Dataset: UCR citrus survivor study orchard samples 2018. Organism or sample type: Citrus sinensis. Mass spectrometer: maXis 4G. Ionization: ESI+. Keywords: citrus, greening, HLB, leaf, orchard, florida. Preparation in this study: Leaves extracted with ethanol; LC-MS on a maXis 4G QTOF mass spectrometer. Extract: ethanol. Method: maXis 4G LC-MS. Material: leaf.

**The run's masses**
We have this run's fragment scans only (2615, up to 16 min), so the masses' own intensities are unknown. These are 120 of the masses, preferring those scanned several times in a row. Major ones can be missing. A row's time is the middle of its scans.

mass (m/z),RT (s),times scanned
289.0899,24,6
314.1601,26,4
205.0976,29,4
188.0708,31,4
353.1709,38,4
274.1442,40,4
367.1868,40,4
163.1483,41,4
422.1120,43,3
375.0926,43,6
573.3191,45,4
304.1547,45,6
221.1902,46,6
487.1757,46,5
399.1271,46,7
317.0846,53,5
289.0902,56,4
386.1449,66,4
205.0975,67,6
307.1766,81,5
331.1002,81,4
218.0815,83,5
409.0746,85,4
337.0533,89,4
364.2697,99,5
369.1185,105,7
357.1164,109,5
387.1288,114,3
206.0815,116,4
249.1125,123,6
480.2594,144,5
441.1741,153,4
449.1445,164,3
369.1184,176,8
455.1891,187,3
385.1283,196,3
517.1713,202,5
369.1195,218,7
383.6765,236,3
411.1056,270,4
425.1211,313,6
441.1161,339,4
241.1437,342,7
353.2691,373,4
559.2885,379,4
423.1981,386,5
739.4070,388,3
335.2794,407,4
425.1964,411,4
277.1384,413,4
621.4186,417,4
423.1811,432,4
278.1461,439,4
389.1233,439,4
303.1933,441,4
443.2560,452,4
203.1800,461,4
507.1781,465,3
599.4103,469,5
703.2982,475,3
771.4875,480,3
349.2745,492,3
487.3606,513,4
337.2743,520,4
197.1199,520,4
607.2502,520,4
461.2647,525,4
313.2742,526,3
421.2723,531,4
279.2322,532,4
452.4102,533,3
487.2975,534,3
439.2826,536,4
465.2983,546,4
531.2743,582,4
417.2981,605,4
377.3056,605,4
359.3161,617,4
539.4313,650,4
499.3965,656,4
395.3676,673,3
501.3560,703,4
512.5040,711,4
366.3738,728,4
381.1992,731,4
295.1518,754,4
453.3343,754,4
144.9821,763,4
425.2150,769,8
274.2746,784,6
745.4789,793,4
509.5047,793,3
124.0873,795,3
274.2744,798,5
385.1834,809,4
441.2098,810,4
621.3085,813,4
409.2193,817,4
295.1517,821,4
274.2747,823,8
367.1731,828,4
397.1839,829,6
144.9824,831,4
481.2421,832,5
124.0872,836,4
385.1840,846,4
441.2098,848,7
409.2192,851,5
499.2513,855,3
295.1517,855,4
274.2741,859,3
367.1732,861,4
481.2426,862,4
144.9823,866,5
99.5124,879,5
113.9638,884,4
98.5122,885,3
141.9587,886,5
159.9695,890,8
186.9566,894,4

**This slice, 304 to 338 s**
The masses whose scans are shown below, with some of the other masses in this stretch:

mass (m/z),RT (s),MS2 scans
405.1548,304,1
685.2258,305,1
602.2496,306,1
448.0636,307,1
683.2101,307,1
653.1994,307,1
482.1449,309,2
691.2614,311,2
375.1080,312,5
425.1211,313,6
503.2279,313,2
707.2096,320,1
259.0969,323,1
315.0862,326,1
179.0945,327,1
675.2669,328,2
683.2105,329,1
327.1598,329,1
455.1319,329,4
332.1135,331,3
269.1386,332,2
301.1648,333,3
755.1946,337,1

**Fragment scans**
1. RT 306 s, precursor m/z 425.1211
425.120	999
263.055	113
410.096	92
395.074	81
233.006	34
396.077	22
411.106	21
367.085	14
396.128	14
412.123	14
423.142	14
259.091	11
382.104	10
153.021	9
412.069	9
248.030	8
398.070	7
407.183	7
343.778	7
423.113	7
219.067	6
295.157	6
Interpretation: Ion formula probably C21H22NaO8+.
Peak formulas, by exact mass:
233.006 C9H6NaO6+
263.055 C13H11O6+
395.074 C19H16NaO8+
410.096 C20H19NaO8+•
411.106 C20H20NaO8+
425.120 C21H22NaO8+ precursor

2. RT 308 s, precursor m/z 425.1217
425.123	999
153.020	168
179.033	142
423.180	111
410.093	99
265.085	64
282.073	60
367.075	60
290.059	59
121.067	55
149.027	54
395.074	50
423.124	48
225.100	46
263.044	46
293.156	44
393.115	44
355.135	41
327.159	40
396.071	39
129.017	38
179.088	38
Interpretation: Ion formula C21H22NaO8+; adduct and structure open. A better scan would help confirm this.

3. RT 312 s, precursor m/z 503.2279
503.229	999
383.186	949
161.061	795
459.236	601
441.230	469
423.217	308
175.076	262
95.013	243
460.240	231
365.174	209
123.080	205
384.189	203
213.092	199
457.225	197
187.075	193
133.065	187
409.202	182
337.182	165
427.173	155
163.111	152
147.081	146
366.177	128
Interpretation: Ion formula C27H35O9+; adduct and structure open.
Structure candidates for C27H34O9 [M+H]+, most likely first:
Cyclocalamin, COC(=O)CC1OC(C)(C)C2C(=O)C(O)C3(C)C(CCC4(C)C(c5ccoc5)OC(=O)C5OC543)C12C: 0.06
Isocyclocalamin, COC(=O)CC1OC(C)(C)C2C(O)C(=O)C3(C)C(CCC4(C)C(c5ccoc5)OC(=O)C5OC543)C12C: 0.06
COC(=O)CC1OC(C)(C)C2CC(=O)C3(C)C(C(O)CC4(C)C(c5ccoc5)OC(=O)C5OC543)C12C: 0.04
not listed: 0.84
Peak formulas, by exact mass:
95.013 C5H3O2+
123.080 C8H11O+
133.065 C9H9O+
147.081 C10H11O+
163.111 C11H15O+
175.076 C11H11O2+
187.075 C12H11O2+
213.092 C14H13O2+
365.174 C23H25O4+
383.186 C23H27O5+
409.202 C25H29O5+
423.217 C26H31O5+
459.236 C26H35O7+
503.229 C27H35O9+ precursor

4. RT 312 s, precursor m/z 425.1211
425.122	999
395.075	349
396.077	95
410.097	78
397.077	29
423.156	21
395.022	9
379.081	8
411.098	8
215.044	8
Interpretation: Likely formula C21H22O8 ([M+Na]+, ion C21H22NaO8+). A better scan would help confirm this.
Peak formulas, by exact mass:
395.075 C19H16NaO8+
410.097 C20H19NaO8+•
425.122 C21H22NaO8+ precursor

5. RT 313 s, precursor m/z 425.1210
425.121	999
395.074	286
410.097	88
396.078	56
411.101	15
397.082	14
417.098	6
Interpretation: [M+Na]+ of C21H22O8, probably Nobiletin, COc1ccc(-c2cc(=O)c3c(OC)c(OC)c(OC)c(OC)c3o2)cc1OC.
Structure candidates for C21H22O8 [M+Na]+, most likely first:
Nobiletin, COc1ccc(-c2cc(=O)c3c(OC)c(OC)c(OC)c(OC)c3o2)cc1OC: 0.72
not listed: 0.28
Peak formulas, by exact mass:
395.074 C19H16NaO8+
410.097 C20H19NaO8+•
425.121 C21H22NaO8+ precursor

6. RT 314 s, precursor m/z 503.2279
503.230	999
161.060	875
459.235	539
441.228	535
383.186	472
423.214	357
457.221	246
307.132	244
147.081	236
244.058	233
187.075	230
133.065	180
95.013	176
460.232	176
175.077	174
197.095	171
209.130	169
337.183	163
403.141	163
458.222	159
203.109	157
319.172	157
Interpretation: Ion formula probably C27H35O9+.
Structure candidates for C27H34O9 [M+H]+, most likely first:
Cyclocalamin, COC(=O)CC1OC(C)(C)C2C(=O)C(O)C3(C)C(CCC4(C)C(c5ccoc5)OC(=O)C5OC543)C12C: 0.07
Isocyclocalamin, COC(=O)CC1OC(C)(C)C2C(O)C(=O)C3(C)C(CCC4(C)C(c5ccoc5)OC(=O)C5OC543)C12C: 0.06
COC(=O)CC1OC(C)(C)C2CC(=O)C3(C)C(CCC4(C)C(c5ccoc5)OC(=O)C5OC543)C12CO: 0.03
not listed: 0.84
Peak formulas, by exact mass:
95.013 C5H3O2+
133.065 C9H9O+
147.081 C10H11O+
161.060 C10H9O2+
187.075 C12H11O2+
244.058 C10H12O7+•
307.132 C20H19O3+
383.186 C23H27O5+
441.228 C26H33O6+
457.221 C26H33O7+
503.230 C27H35O9+ precursor

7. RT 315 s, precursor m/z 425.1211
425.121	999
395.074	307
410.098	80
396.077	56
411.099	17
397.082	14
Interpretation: [M+Na]+ of C21H22O8, probably Nobiletin, COc1ccc(-c2cc(=O)c3c(OC)c(OC)c(OC)c(OC)c3o2)cc1OC.
Structure candidates for C21H22O8 [M+Na]+, most likely first:
Nobiletin, COc1ccc(-c2cc(=O)c3c(OC)c(OC)c(OC)c(OC)c3o2)cc1OC: 0.72
not listed: 0.28
Peak formulas, by exact mass:
395.074 C19H16NaO8+
410.098 C20H19NaO8+•
425.121 C21H22NaO8+ precursor

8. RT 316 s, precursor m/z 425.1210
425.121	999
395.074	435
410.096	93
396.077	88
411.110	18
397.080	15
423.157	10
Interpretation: [M+Na]+ of C21H22O8, probably Nobiletin, COc1ccc(-c2cc(=O)c3c(OC)c(OC)c(OC)c(OC)c3o2)cc1OC.
Structure candidates for C21H22O8 [M+Na]+, most likely first:
Nobiletin, COc1ccc(-c2cc(=O)c3c(OC)c(OC)c(OC)c(OC)c3o2)cc1OC: 0.72
not listed: 0.28
Peak formulas, by exact mass:
395.074 C19H16NaO8+
410.096 C20H19NaO8+•
425.121 C21H22NaO8+ precursor

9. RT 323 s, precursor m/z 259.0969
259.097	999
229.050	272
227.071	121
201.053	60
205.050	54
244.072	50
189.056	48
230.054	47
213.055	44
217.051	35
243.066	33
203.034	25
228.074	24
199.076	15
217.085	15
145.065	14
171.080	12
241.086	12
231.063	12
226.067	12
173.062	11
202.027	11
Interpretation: Likely formula C15H14O4 ([M+H]+, ion C15H15O4+).
Structure candidates for C15H14O4 [M+H]+, most likely first:
Xanthoxyletin, COc1c2c(cc3oc(=O)ccc13)OC(C)(C)C=C2: 0.24
5-Methoxyseselin, COc1cc2c(c3oc(=O)ccc13)C=CC(C)(C)O2: 0.07
not listed: 0.69
Peak formulas, by exact mass:
145.065 C10H9O+
171.080 C12H11O+
189.056 C11H9O3+
203.034 C11H7O4+
205.050 C11H9O4+
213.055 C13H9O3+
227.071 C14H11O3+
229.050 C13H9O4+
241.086 C15H13O3+
243.066 C14H11O4+
259.097 C15H15O4+ precursor

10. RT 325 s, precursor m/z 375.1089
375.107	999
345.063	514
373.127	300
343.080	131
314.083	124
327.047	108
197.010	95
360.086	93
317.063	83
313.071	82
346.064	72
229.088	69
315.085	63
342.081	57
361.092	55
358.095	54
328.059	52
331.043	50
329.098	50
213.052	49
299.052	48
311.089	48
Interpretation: Likely formula C19H18O8 ([M+H]+, ion C19H19O8+).

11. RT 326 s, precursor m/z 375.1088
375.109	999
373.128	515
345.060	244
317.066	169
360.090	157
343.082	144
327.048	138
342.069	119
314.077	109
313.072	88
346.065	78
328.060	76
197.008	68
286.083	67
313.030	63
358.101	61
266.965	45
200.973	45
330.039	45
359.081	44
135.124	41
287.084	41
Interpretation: Likely formula C19H18O8 ([M+H]+, ion C19H19O8+).

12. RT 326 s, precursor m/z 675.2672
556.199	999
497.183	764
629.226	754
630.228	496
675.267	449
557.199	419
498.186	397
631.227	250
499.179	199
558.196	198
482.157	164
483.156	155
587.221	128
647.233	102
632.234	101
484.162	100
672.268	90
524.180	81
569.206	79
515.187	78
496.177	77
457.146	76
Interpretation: Neutral losses: C2H6O to 629.226. Formula candidates: C35H39N4O10+ 0.11.

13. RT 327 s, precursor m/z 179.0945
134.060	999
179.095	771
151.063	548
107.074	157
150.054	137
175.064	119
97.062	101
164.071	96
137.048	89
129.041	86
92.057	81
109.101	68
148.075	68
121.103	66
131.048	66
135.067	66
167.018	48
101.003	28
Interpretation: Neutral losses: C2H4 to 151.063. Small ions: 109.101 C8H13+.

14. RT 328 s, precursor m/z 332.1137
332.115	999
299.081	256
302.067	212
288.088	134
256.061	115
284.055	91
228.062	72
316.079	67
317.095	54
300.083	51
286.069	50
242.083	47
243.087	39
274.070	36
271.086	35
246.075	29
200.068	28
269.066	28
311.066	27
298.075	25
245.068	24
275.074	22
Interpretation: Likely formula C17H17NO6 ([M+H]+, ion C17H18NO6+).

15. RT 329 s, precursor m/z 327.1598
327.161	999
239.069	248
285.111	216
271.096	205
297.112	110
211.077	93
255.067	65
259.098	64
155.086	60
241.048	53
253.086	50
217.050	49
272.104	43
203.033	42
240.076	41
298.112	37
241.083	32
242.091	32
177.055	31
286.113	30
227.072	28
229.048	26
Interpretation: Ion formula C20H23O4+; adduct and structure open. A better scan would help confirm this.

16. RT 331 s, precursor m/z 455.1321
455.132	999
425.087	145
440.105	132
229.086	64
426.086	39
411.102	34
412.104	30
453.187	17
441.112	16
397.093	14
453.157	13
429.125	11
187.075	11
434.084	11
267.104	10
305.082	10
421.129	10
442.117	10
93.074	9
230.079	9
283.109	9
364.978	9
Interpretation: Ion formula probably C22H24NaO9+.

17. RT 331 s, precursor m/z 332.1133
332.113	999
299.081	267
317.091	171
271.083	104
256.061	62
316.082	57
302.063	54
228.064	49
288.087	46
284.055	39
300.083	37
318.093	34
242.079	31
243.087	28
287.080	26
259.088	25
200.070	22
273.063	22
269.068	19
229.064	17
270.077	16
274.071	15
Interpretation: Likely formula C17H17NO6 ([M+H]+, ion C17H18NO6+).
Peak formulas, by exact mass:
200.070 C12H10NO2+
242.079 C11H14O6+•
243.087 C11H15O6+
256.061 C14H10NO4+
271.083 C15H13NO4+•
274.071 C14H12NO5+
284.055 C15H10NO5+
288.087 C15H14NO5+
316.082 C16H14NO6+
317.091 C16H15NO6+•
332.113 C17H18NO6+ precursor

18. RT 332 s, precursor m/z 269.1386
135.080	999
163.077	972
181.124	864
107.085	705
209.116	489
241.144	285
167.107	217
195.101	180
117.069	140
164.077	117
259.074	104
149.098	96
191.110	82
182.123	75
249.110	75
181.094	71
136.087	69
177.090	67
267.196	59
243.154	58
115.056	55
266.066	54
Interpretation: Ion formula probably C14H21O5+. A better scan would help confirm this.

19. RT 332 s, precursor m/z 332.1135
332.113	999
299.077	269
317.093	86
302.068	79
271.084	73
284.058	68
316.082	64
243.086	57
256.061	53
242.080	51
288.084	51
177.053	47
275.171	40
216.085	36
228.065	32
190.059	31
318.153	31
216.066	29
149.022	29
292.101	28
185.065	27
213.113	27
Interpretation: Likely formula C17H17NO6 ([M+H]+, ion C17H18NO6+).

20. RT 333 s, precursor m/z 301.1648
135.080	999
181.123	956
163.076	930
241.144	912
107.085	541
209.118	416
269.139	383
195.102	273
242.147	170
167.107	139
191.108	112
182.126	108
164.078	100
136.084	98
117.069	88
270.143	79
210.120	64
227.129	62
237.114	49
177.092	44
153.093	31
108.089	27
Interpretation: Likely formula C15H24O6 ([M+H]+, ion C15H25O6+).
Peak formulas, by exact mass:
107.085 C8H11+
117.069 C9H9+
135.080 C9H11O+
163.076 C10H11O2+
167.107 C10H15O2+
181.123 C11H17O2+
191.108 C12H15O2+
195.102 C11H15O3+
209.118 C12H17O3+
227.129 C12H19O4+
241.144 C13H21O4+
269.139 C14H21O5+

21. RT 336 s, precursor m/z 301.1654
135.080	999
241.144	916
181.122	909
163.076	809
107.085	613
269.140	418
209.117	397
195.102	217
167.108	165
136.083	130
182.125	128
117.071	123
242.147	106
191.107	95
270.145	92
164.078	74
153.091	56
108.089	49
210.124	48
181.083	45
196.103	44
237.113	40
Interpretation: Likely formula C15H24O6 ([M+H]+, ion C15H25O6+).
Peak formulas, by exact mass:
107.085 C8H11+
117.071 C9H9+
135.080 C9H11O+
153.091 C9H13O2+
163.076 C10H11O2+
167.108 C10H15O2+
181.122 C11H17O2+
191.107 C12H15O2+
195.102 C11H15O3+
209.117 C12H17O3+
241.144 C13H21O4+

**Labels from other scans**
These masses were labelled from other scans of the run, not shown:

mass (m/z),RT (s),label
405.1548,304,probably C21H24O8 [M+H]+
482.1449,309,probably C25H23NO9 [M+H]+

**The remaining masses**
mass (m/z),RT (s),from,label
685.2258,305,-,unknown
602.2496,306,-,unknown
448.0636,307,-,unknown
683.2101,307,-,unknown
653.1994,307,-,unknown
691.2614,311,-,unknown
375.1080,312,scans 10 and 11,probably C19H18O8 [M+H]+
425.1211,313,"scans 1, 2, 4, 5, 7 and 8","likely Nobiletin, C21H22O8 [M+Na]+"
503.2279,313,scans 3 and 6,C27H35O9+
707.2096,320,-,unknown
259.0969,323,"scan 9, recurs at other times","probably C15H14O4 [M+H]+ (perhaps background, or a peak's tail)"
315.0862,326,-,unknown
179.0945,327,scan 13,unknown
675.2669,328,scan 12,unknown
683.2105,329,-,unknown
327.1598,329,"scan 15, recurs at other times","probably C20H23O4+ (perhaps background, or a peak's tail)"
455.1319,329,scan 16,tentatively C22H24NaO9+
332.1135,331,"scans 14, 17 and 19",probably C17H17NO6 [M+H]+
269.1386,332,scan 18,tentatively C14H21O5+
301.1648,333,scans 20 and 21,probably C15H24O6 [M+H]+
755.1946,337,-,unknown